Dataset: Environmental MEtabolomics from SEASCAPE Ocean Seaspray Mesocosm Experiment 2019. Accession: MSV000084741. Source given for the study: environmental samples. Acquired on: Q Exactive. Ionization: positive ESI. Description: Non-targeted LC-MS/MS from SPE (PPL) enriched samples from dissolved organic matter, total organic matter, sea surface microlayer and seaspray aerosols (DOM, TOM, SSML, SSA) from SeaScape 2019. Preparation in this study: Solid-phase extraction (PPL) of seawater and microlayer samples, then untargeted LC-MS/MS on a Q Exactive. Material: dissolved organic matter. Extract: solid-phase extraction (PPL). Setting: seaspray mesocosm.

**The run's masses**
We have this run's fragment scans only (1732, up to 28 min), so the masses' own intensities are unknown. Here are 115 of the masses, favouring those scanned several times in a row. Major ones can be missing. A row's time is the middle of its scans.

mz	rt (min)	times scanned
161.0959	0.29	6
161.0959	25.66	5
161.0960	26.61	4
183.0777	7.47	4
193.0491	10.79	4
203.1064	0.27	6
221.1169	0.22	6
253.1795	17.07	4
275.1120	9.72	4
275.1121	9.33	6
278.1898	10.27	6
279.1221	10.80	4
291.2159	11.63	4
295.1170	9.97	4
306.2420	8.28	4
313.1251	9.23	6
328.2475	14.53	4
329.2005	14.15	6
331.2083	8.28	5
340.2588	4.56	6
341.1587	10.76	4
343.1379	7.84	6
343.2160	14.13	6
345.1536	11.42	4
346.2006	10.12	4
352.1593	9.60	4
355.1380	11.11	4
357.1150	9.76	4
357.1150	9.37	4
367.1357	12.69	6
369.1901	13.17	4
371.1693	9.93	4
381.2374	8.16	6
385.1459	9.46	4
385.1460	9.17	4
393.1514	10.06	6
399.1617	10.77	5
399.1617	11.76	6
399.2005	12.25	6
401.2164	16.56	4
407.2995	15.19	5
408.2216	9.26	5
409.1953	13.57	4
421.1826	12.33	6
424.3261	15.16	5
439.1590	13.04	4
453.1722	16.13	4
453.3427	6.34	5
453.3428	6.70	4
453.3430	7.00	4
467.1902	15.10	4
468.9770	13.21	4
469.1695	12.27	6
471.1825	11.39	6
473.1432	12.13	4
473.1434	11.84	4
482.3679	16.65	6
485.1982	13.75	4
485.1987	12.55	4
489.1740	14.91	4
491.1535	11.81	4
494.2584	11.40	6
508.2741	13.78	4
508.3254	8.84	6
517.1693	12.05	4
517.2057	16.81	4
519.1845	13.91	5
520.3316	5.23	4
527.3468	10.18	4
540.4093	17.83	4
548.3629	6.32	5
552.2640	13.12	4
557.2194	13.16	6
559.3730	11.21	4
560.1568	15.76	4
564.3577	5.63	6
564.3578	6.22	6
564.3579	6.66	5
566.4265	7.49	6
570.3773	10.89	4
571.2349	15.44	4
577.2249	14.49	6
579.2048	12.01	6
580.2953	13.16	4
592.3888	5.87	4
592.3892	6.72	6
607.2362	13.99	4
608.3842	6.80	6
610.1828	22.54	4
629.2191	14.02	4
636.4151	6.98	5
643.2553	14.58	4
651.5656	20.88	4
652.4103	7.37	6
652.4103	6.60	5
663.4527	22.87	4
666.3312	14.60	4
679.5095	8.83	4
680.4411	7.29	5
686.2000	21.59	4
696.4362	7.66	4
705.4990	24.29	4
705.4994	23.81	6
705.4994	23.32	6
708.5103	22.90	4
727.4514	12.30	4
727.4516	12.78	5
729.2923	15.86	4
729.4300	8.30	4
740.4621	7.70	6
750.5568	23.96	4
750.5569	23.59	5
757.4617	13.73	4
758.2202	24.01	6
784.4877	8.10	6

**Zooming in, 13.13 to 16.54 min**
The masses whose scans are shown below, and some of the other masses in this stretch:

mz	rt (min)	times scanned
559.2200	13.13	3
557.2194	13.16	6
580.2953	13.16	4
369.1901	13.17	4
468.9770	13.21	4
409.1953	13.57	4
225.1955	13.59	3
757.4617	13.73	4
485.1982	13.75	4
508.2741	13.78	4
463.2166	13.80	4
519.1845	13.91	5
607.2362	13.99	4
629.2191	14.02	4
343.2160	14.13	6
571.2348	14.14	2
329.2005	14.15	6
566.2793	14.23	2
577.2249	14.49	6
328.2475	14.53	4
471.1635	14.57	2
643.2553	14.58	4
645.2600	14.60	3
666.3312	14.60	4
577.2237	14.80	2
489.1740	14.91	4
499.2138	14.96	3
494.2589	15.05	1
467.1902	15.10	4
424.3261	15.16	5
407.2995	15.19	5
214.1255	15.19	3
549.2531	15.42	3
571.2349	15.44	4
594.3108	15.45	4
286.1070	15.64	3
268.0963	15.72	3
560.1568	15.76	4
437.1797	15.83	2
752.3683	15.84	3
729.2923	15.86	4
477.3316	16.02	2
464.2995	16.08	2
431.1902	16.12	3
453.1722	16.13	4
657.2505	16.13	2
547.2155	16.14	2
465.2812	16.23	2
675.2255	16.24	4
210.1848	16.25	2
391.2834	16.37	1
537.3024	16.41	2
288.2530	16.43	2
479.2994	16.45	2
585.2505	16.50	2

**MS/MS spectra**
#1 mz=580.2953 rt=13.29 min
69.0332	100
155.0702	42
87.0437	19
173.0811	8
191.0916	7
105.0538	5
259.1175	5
Ion C26H46NO13+, likely [M+NH4]+ of C26H42O13; structure open. Estimated probability 0.91.
Chance of each structure for C26H42O13 [M+NH4]+: CCOC(=O)CC(C)OC(=O)CC(C)OC(=O)CC(C)OC(=O)CC(C)OC(=O)CC(C)OC(=O)CC(C)O (in silico) 0.21; none of these 0.79
Annotated peaks: 69.0332: C4H5O+; 87.0437: C4H7O2+; 105.0538: C4H9O3+; 155.0702: C8H11O3+; 173.0811: C8H13O4+; 191.0916: C8H15O5+; 259.1175: C12H19O6+

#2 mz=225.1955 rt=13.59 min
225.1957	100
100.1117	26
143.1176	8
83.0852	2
C13H24N2O, seen as [M+H]+; assigned to Dicyclohexylurea, O=C(NC1CCCCC1)NC1CCCCC1. Estimated probability 0.98.
Chance of each structure for C13H24N2O [M+H]+: Dicyclohexylurea, O=C(NC1CCCCC1)NC1CCCCC1 0.98; none of these 0.02
Annotated peaks: 83.0852: C6H11+; 100.1117: C6H14N+; 143.1176: C7H15N2O+ (C6H10 lost); 225.1957: C13H25N2O+ precursor

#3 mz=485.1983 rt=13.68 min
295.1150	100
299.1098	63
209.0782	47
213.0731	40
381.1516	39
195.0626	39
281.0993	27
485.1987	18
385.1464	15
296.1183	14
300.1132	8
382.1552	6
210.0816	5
Ion C21H34NaO11+, likely [M+Na]+ of C21H34O11; structure open. Estimated probability 1.00. Likely class: Carboxylic acids and derivatives.
Chance of each structure for C21H34O11 [M+Na]+: COC(=O)CC(C)OC(=O)CC(C)OC(=O)CC(C)OC(=O)CC(C)OC(=O)CC(C)O (in silico) 0.23; none of these 0.77
Annotated peaks: 195.0626: C8H12NaO4+; 209.0782: C9H14NaO4+; 213.0731: C8H14NaO5+; 281.0993: C12H18NaO6+; 295.1150: C13H20NaO6+; 299.1098: C12H20NaO7+; 381.1516: C17H26NaO8+; 385.1464: C16H26NaO9+; 485.1987: C21H34NaO11+ precursor

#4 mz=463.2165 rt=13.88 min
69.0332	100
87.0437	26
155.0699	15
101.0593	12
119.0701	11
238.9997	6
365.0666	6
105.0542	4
Elutes with scan 3, and together they fit one molecule, C21H34O11, as [M+Na]+ there and [M+H]+ here. The ion is then C21H35O11+.
Chance of each structure for C21H34O11 [M+H]+: COC(=O)CC(C)OC(=O)CC(C)OC(=O)CC(C)OC(=O)CC(C)OC(=O)CC(C)O (in silico) 0.19; none of these 0.81
Annotated peaks: 69.0332: C4H5O+; 87.0437: C4H7O2+; 101.0593: C5H9O2+; 105.0542: C4H9O3+; 119.0701: C5H11O3+; 155.0699: C8H11O3+

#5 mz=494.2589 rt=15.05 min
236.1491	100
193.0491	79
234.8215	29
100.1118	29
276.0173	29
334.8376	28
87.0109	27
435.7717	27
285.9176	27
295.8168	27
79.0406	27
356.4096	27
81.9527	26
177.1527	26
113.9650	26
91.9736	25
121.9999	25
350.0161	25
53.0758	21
Composition C22H40NO11+; not identified further. Another ion of the same compound would help confirm this.

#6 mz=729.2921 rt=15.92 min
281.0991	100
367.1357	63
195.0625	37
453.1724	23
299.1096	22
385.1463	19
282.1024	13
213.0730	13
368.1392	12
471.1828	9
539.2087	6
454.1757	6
Ion C32H50NaO17+, likely [M+Na]+ of C32H50O17; structure open. Estimated probability 1.00. Likely class: Carboxylic acids and derivatives.
Chance of each structure for C32H50O17 [M+Na]+: CC(O)CC(=O)OC(C)CC(=O)OC(C)CC(=O)OC(C)CC(=O)OC(C)CC(=O)OC(C)CC(=O)OC(C)CC(=O)OC(C)CC(=O)O (in silico) 0.23; none of these 0.77
Annotated peaks: 195.0625: C8H12NaO4+; 213.0730: C8H14NaO5+; 281.0991: C12H18NaO6+; 299.1096: C12H20NaO7+; 367.1357: C16H24NaO8+; 385.1463: C16H26NaO9+; 453.1724: C20H30NaO10+; 471.1828: C20H32NaO11+; 539.2087: C24H36NaO12+

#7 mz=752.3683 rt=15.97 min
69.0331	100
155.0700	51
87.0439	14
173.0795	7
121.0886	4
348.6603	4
Ion C34H58NO17+, likely [M+NH4]+ of C34H54O17; structure open. Estimated probability 0.91. Likely class: Carboxylic acids and derivatives.
Chance of each structure for C34H54O17 [M+NH4]+: CCOC(=O)CC(C)OC(=O)CC(C)OC(=O)CC(C)OC(=O)CC(C)OC(=O)CC(C)OC(=O)CC(C)OC(=O)CC(C)OC(=O)CC(C)O (in silico) 0.21; none of these 0.79
Annotated peaks: 69.0331: C4H5O+; 87.0439: C4H7O2+; 155.0700: C8H11O3+; 173.0795: C8H13O4+

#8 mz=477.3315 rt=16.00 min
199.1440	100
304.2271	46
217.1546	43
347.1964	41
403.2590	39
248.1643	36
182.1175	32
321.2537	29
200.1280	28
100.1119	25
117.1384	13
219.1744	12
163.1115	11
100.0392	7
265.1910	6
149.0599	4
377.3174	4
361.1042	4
Ion C27H45N2O5+, likely [M+H]+ of C27H44N2O5; structure open. Estimated probability 0.99.
Chance of each structure for C27H44N2O5 [M+H]+: CC(C)(C)c1cc(CCC(=O)NCCCCCCNC(=O)CCC(=O)O)cc(C(C)(C)C)c1O (in silico) 0.21; none of these 0.79
Annotated peaks: 100.0392: C4H6NO2+; 100.1119: C6H14N+; 117.1384: C6H17N2+; 149.0599: C9H9O2+; 163.1115: C11H15O+; 182.1175: C10H16NO2+; 199.1440: C10H19N2O2+; 200.1280: C10H18NO3+; 217.1546: C10H21N2O3+; 219.1744: C15H23O+; 248.1643: C15H22NO2+; 265.1910: C15H25N2O2+; 304.2271: C19H30NO2+; 321.2537: C19H33N2O2+; 347.1964: C19H27N2O4+; 403.2590: C23H35N2O4+ (C4H10O lost)

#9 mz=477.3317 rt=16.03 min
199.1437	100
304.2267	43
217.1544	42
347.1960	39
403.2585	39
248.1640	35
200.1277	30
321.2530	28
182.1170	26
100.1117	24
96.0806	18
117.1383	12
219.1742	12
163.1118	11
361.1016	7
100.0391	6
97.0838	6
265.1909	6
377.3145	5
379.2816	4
Ion C27H45N2O5+, likely [M+H]+ of C27H44N2O5; structure open. Estimated probability 0.99.
Chance of each structure for C27H44N2O5 [M+H]+: CC(C)(C)c1cc(CCC(=O)NCCCCCCNC(=O)CCC(=O)O)cc(C(C)(C)C)c1O (in silico) 0.21; none of these 0.79
Annotated peaks: 96.0806: C6H10N+; 100.0391: C4H6NO2+; 100.1117: C6H14N+; 117.1383: C6H17N2+; 163.1118: C11H15O+; 182.1170: C10H16NO2+; 199.1437: C10H19N2O2+; 200.1277: C10H18NO3+; 217.1544: C10H21N2O3+; 219.1742: C15H23O+; 248.1640: C15H22NO2+; 265.1909: C15H25N2O2+; 304.2267: C19H30NO2+; 321.2530: C19H33N2O2+; 347.1960: C19H27N2O4+; 377.3145: C23H41N2O2+; 403.2585: C23H35N2O4+ (C4H10O lost)

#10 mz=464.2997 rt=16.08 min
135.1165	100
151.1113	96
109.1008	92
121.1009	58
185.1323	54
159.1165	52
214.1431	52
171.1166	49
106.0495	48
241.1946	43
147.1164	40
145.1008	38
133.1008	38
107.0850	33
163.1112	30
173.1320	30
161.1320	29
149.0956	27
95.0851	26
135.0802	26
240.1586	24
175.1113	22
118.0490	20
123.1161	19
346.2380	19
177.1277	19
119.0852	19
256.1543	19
Composition C26H42NO6+; not identified further. Estimated probability 1.00.
Annotated peaks: 95.0851: C7H11+; 106.0495: C3H8NO3+; 107.0850: C8H11+; 109.1008: C8H13+; 118.0490: C4H8NO3+; 119.0852: C9H11+; 121.1009: C9H13+; 123.1161: C9H15+; 133.1008: C10H13+; 135.0802: C9H11O+; 135.1165: C10H15+; 145.1008: C11H13+; 147.1164: C11H15+; 149.0956: C10H13O+; 151.1113: C10H15O+; 159.1165: C12H15+; 161.1320: C12H17+; 163.1112: C11H15O+; 171.1166: C13H15+; 173.1320: C13H17+; 175.1113: C12H15O+; 177.1277: C12H17O+; 185.1323: C14H17+; 214.1431: C11H20NO3+; 240.1586: C13H22NO3+; 241.1946: C18H25+; 256.1543: C13H22NO4+

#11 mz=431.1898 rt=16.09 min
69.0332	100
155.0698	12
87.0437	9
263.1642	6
Composition C20H31O10+; not identified further. Estimated probability 0.96. Likely class: Carboxylic acids and derivatives.
Annotated peaks: 69.0332: C4H5O+; 87.0437: C4H7O2+; 155.0698: C8H11O3+; 263.1642: C16H23O3+

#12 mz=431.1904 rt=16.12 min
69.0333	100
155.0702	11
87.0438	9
Composition C20H31O10+; not identified further. Estimated probability 0.96. Likely class: Carboxylic acids and derivatives.
Annotated peaks: 69.0333: C4H5O+; 87.0438: C4H7O2+; 155.0702: C8H11O3+

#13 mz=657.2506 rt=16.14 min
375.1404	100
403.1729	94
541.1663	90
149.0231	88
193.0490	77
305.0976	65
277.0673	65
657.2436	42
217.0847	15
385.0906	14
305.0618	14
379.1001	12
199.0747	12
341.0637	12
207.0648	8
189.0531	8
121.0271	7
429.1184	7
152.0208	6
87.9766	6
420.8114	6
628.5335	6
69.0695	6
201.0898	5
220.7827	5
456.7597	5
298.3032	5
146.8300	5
Ion C32H42NaO13+, likely [M+Na]+ of C32H42O13; structure open. Estimated probability 0.90.
Annotated peaks: 69.0695: C5H9+; 121.0271: C7H5O2+; 149.0231: C8H5O3+; 193.0490: C10H9O4+; 199.0747: C13H11O2+; 201.0898: C13H13O2+; 207.0648: C11H11O4+; 217.0847: C13H13O3+; 277.0673: C12H14NaO6+; 305.0618: C13H14NaO7+; 341.0637: C18H13O7+; 375.1404: C18H24NaO7+; 385.0906: C20H17O8+; 403.1729: C22H27O7+; 541.1663: C26H30NaO11+; 657.2436: C32H42NaO13+ precursor

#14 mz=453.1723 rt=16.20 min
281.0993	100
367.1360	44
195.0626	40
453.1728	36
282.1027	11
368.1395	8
Tentatively CC1CC(=O)OC(C)CC(=O)OC(C)CC(=O)OC(C)CC(=O)OC(C)CC(=O)O1 (C20H30O10, [M+Na]+). Estimated probability 0.51. Likely class: Carboxylic acids and derivatives.
Chance of each structure for C20H30O10 [M+Na]+: CC1CC(=O)OC(C)CC(=O)OC(C)CC(=O)OC(C)CC(=O)OC(C)CC(=O)O1 0.51; CCC1OC(=O)C(CC)OC(=O)C(CC)OC(=O)C(CC)OC(=O)C(CC)OC1=O 0.04; none of these 0.45
Annotated peaks: 195.0626: C8H12NaO4+; 281.0993: C12H18NaO6+; 367.1360: C16H24NaO8+ (C4H6O2 lost); 453.1728: C20H30NaO10+ precursor

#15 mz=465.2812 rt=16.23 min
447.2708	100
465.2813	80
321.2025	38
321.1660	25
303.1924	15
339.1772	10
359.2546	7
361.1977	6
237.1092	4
Ion C24H42NaO7+, likely [M+Na]+ of C24H42O7; structure open. Estimated probability 0.98.
Annotated peaks: 237.1092: C11H18NaO4+; 303.1924: C17H28NaO3+; 321.1660: C16H26NaO5+; 321.2025: C17H30NaO4+; 339.1772: C16H28NaO6+; 359.2546: C21H36NaO3+; 361.1977: C19H30NaO5+; 447.2708: C24H40NaO6+ (H2O lost); 465.2813: C24H42NaO7+ precursor

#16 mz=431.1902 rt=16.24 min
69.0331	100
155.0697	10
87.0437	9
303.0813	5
Elutes with scan 14, and the two masses fit one molecule, C20H30O10, as [M+Na]+ there and [M+H]+ here. So this ion is probably C20H31O10+.
Annotated peaks: 69.0331: C4H5O+; 87.0437: C4H7O2+; 155.0697: C8H11O3+

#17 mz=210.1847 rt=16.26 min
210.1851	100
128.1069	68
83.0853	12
Composition C13H24NO+; not identified further. Estimated probability 1.00.
Chance of each structure for C13H23NO [M+H]+: N,N-dicyclohexylformamide, O=CN(C1CCCCC1)C1CCCCC1 0.22; N-cyclohexylcyclohexanecarboxamide, O=C(NC1CCCCC1)C1CCCCC1 0.05; none of these 0.73
Annotated peaks: 83.0853: C6H11+; 128.1069: C7H14NO+ (C6H10 lost); 210.1851: C13H24NO+ precursor

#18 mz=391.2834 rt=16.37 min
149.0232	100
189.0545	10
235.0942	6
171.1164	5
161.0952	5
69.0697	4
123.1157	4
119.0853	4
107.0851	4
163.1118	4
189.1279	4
Ion C24H39O4+, likely [M+H]+ of C24H38O4; structure open. Estimated probability 0.92. Likely class: Benzene and substituted derivatives.
Annotated peaks: 69.0697: C5H9+; 107.0851: C8H11+; 119.0853: C9H11+; 123.1157: C9H15+; 149.0232: C8H5O3+; 161.0952: C11H13O+; 163.1118: C11H15O+; 171.1164: C13H15+; 189.0545: C11H9O3+

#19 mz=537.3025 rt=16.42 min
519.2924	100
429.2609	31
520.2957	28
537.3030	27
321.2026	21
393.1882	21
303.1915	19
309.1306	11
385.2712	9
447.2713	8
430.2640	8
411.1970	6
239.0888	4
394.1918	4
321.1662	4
Ion C27H46NaO9+, likely [M+Na]+ of C27H46O9; structure open. Estimated probability 0.98.
Annotated peaks: 239.0888: C10H16NaO5+; 303.1915: C17H28NaO3+; 309.1306: C14H22NaO6+; 321.1662: C16H26NaO5+; 321.2026: C17H30NaO4+; 385.2712: C23H38NaO3+; 393.1882: C19H30NaO7+; 411.1970: C19H32NaO8+; 429.2609: C24H38NaO5+; 447.2713: C24H40NaO6+ (C3H6O3 lost); 519.2924: C27H44NaO8+ (H2O lost); 537.3030: C27H46NaO9+ precursor

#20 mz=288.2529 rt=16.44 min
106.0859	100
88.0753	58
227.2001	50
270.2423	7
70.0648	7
[M+H]+ of Lauryl diethanolamide (C16H33NO3); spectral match. CCCCCCCCCCCC(=O)N(CCO)CCO Chain isomers are possible.
Annotated peaks: 70.0648: C4H8N+; 88.0753: C4H10NO+; 106.0859: C4H12NO2+; 227.2001: C14H27O2+ (C2H7NO lost); 270.2423: C16H32NO2+ (H2O lost)

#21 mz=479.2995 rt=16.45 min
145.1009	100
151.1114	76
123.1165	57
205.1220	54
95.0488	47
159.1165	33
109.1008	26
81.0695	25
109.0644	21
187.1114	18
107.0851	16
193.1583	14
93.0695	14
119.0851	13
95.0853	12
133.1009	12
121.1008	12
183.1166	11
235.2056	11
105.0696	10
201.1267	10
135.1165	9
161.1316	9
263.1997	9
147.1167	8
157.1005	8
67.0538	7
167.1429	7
Composition C27H43O7+; not identified further. Estimated probability 0.98.
Annotated peaks: 67.0538: C5H7+; 81.0695: C6H9+; 93.0695: C7H9+; 95.0488: C6H7O+; 95.0853: C7H11+; 105.0696: C8H9+; 107.0851: C8H11+; 109.0644: C7H9O+; 109.1008: C8H13+; 119.0851: C9H11+; 121.1008: C9H13+; 123.1165: C9H15+; 133.1009: C10H13+; 135.1165: C10H15+; 145.1009: C11H13+; 147.1167: C11H15+; 151.1114: C10H15O+; 157.1005: C12H13+; 159.1165: C12H15+; 161.1316: C12H17+; 167.1429: C11H19O+; 183.1166: C14H15+; 187.1114: C13H15O+; 193.1583: C13H21O+; 201.1267: C14H17O+; 205.1220: C13H17O2+; 235.2056: C16H27O+; 263.1997: C17H27O2+

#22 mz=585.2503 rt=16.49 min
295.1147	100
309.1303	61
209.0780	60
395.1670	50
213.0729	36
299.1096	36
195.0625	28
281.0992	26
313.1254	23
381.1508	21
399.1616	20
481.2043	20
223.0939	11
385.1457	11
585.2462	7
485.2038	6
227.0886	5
Ion C26H42NaO13+, likely [M+Na]+ of C26H42O13; structure open. Estimated probability 0.98.
Annotated peaks: 195.0625: C8H12NaO4+; 209.0780: C9H14NaO4+; 213.0729: C8H14NaO5+; 223.0939: C10H16NaO4+; 227.0886: C9H16NaO5+; 281.0992: C12H18NaO6+; 295.1147: C13H20NaO6+; 299.1096: C12H20NaO7+; 309.1303: C14H22NaO6+; 313.1254: C13H22NaO7+; 381.1508: C17H26NaO8+; 385.1457: C16H26NaO9+; 395.1670: C18H28NaO8+; 399.1616: C17H28NaO9+; 585.2462: C26H42NaO13+ precursor

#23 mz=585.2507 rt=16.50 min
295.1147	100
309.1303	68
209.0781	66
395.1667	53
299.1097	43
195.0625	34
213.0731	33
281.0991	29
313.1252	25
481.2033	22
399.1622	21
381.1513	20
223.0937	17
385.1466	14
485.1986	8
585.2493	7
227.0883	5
Ion C26H42NaO13+, likely [M+Na]+ of C26H42O13; structure open. Estimated probability 0.98. Likely class: Carboxylic acids and derivatives.
Annotated peaks: 195.0625: C8H12NaO4+; 209.0781: C9H14NaO4+; 213.0731: C8H14NaO5+; 223.0937: C10H16NaO4+; 227.0883: C9H16NaO5+; 281.0991: C12H18NaO6+; 295.1147: C13H20NaO6+; 299.1097: C12H20NaO7+; 309.1303: C14H22NaO6+; 313.1252: C13H22NaO7+; 381.1513: C17H26NaO8+; 385.1466: C16H26NaO9+; 395.1667: C18H28NaO8+; 399.1622: C17H28NaO9+; 481.2033: C22H34NaO10+; 485.1986: C21H34NaO11+; 585.2493: C26H42NaO13+ precursor

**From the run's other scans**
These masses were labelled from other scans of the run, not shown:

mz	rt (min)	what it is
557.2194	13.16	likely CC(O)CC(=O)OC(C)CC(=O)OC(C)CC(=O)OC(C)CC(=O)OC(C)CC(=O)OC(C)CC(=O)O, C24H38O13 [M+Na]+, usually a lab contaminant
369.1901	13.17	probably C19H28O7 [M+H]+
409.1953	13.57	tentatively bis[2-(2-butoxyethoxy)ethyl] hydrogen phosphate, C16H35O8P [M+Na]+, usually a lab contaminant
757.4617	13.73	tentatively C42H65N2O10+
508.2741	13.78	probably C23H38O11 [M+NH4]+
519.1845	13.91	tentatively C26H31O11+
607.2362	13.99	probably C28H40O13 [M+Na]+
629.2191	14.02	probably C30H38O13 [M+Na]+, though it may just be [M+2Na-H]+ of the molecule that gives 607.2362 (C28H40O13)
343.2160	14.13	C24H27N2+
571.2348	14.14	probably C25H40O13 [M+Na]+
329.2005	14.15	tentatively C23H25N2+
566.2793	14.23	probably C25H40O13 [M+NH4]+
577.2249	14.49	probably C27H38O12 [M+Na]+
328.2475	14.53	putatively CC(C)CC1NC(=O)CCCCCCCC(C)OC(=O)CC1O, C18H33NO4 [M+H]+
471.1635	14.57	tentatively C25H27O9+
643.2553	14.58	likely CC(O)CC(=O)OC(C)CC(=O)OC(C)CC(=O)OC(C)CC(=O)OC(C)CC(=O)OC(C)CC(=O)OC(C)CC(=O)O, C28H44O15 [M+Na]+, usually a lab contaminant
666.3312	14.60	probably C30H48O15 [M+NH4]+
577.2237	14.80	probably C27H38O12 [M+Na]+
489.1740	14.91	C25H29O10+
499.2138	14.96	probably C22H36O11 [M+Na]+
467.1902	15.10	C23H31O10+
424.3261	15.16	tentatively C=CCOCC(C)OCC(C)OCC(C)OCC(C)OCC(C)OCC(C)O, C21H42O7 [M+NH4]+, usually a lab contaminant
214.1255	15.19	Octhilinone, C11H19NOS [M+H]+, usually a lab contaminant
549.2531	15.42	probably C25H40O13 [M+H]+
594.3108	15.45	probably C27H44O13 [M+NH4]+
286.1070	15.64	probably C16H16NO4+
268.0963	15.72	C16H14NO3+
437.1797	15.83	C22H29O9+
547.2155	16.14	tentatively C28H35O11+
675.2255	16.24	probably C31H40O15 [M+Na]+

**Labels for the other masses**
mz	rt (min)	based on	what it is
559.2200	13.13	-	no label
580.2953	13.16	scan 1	probably C26H42O13 [M+NH4]+
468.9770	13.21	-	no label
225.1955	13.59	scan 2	Dicyclohexylurea, C13H24N2O [M+H]+, usually a lab contaminant
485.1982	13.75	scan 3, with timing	probably [M+Na]+ of the molecule that gives 463.2166 (C21H34O11)
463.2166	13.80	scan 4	probably C21H34O11 [M+H]+
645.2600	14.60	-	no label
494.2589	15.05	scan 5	probably C22H40NO11+
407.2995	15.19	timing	probably [M+H]+ of the molecule that gives 424.3261 (tentatively C=CCOCC(C)OCC(C)OCC(C)OCC(C)OCC(C)OCC(C)O), usually a lab contaminant
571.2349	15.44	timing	probably [M+Na]+ of the molecule that gives 549.2531 (C25H40O13)
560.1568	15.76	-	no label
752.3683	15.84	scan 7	probably C34H54O17 [M+NH4]+
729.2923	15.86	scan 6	probably C32H50O17 [M+Na]+
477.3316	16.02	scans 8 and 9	probably C27H44N2O5 [M+H]+
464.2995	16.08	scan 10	C26H42NO6+
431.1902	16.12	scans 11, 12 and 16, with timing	probably [M+H]+ of the molecule that gives 453.1722 (C20H30O10), usually a lab contaminant
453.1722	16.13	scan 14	tentatively CC1CC(=O)OC(C)CC(=O)OC(C)CC(=O)OC(C)CC(=O)OC(C)CC(=O)O1, C20H30O10 [M+Na]+, usually a lab contaminant
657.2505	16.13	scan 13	probably C32H42O13 [M+Na]+
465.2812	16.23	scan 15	probably C24H42O7 [M+Na]+
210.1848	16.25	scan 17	C13H24NO+
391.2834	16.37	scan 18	probably C24H38O4 [M+H]+
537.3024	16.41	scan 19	probably C27H46O9 [M+Na]+
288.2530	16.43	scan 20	putatively Lauryl diethanolamide or an isomer, C16H33NO3 [M+H]+, usually a lab contaminant
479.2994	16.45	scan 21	C27H43O7+
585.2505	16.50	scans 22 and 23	probably C26H42O13 [M+Na]+

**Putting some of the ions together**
- At 13.80 min, 2 masses probably come from one molecule, C21H34O11: 463.2166 [M+H]+ and 485.1982 [M+Na]+.
- At 15.16 min, 2 masses probably come from one molecule, tentatively C=CCOCC(C)OCC(C)OCC(C)OCC(C)OCC(C)OCC(C)O (C21H42O7), usually a lab contaminant: 424.3261 [M+NH4]+ and 407.2995 [M+H]+.
- At 15.42 min, 2 masses probably come from one molecule, C25H40O13: 549.2531 [M+H]+ and 571.2349 [M+Na]+.
- At 16.13 min, 2 masses probably come from one molecule, tentatively CC1CC(=O)OC(C)CC(=O)OC(C)CC(=O)OC(C)CC(=O)OC(C)CC(=O)O1 (C20H30O10), usually a lab contaminant: 453.1722 [M+Na]+ and 431.1902 [M+H]+.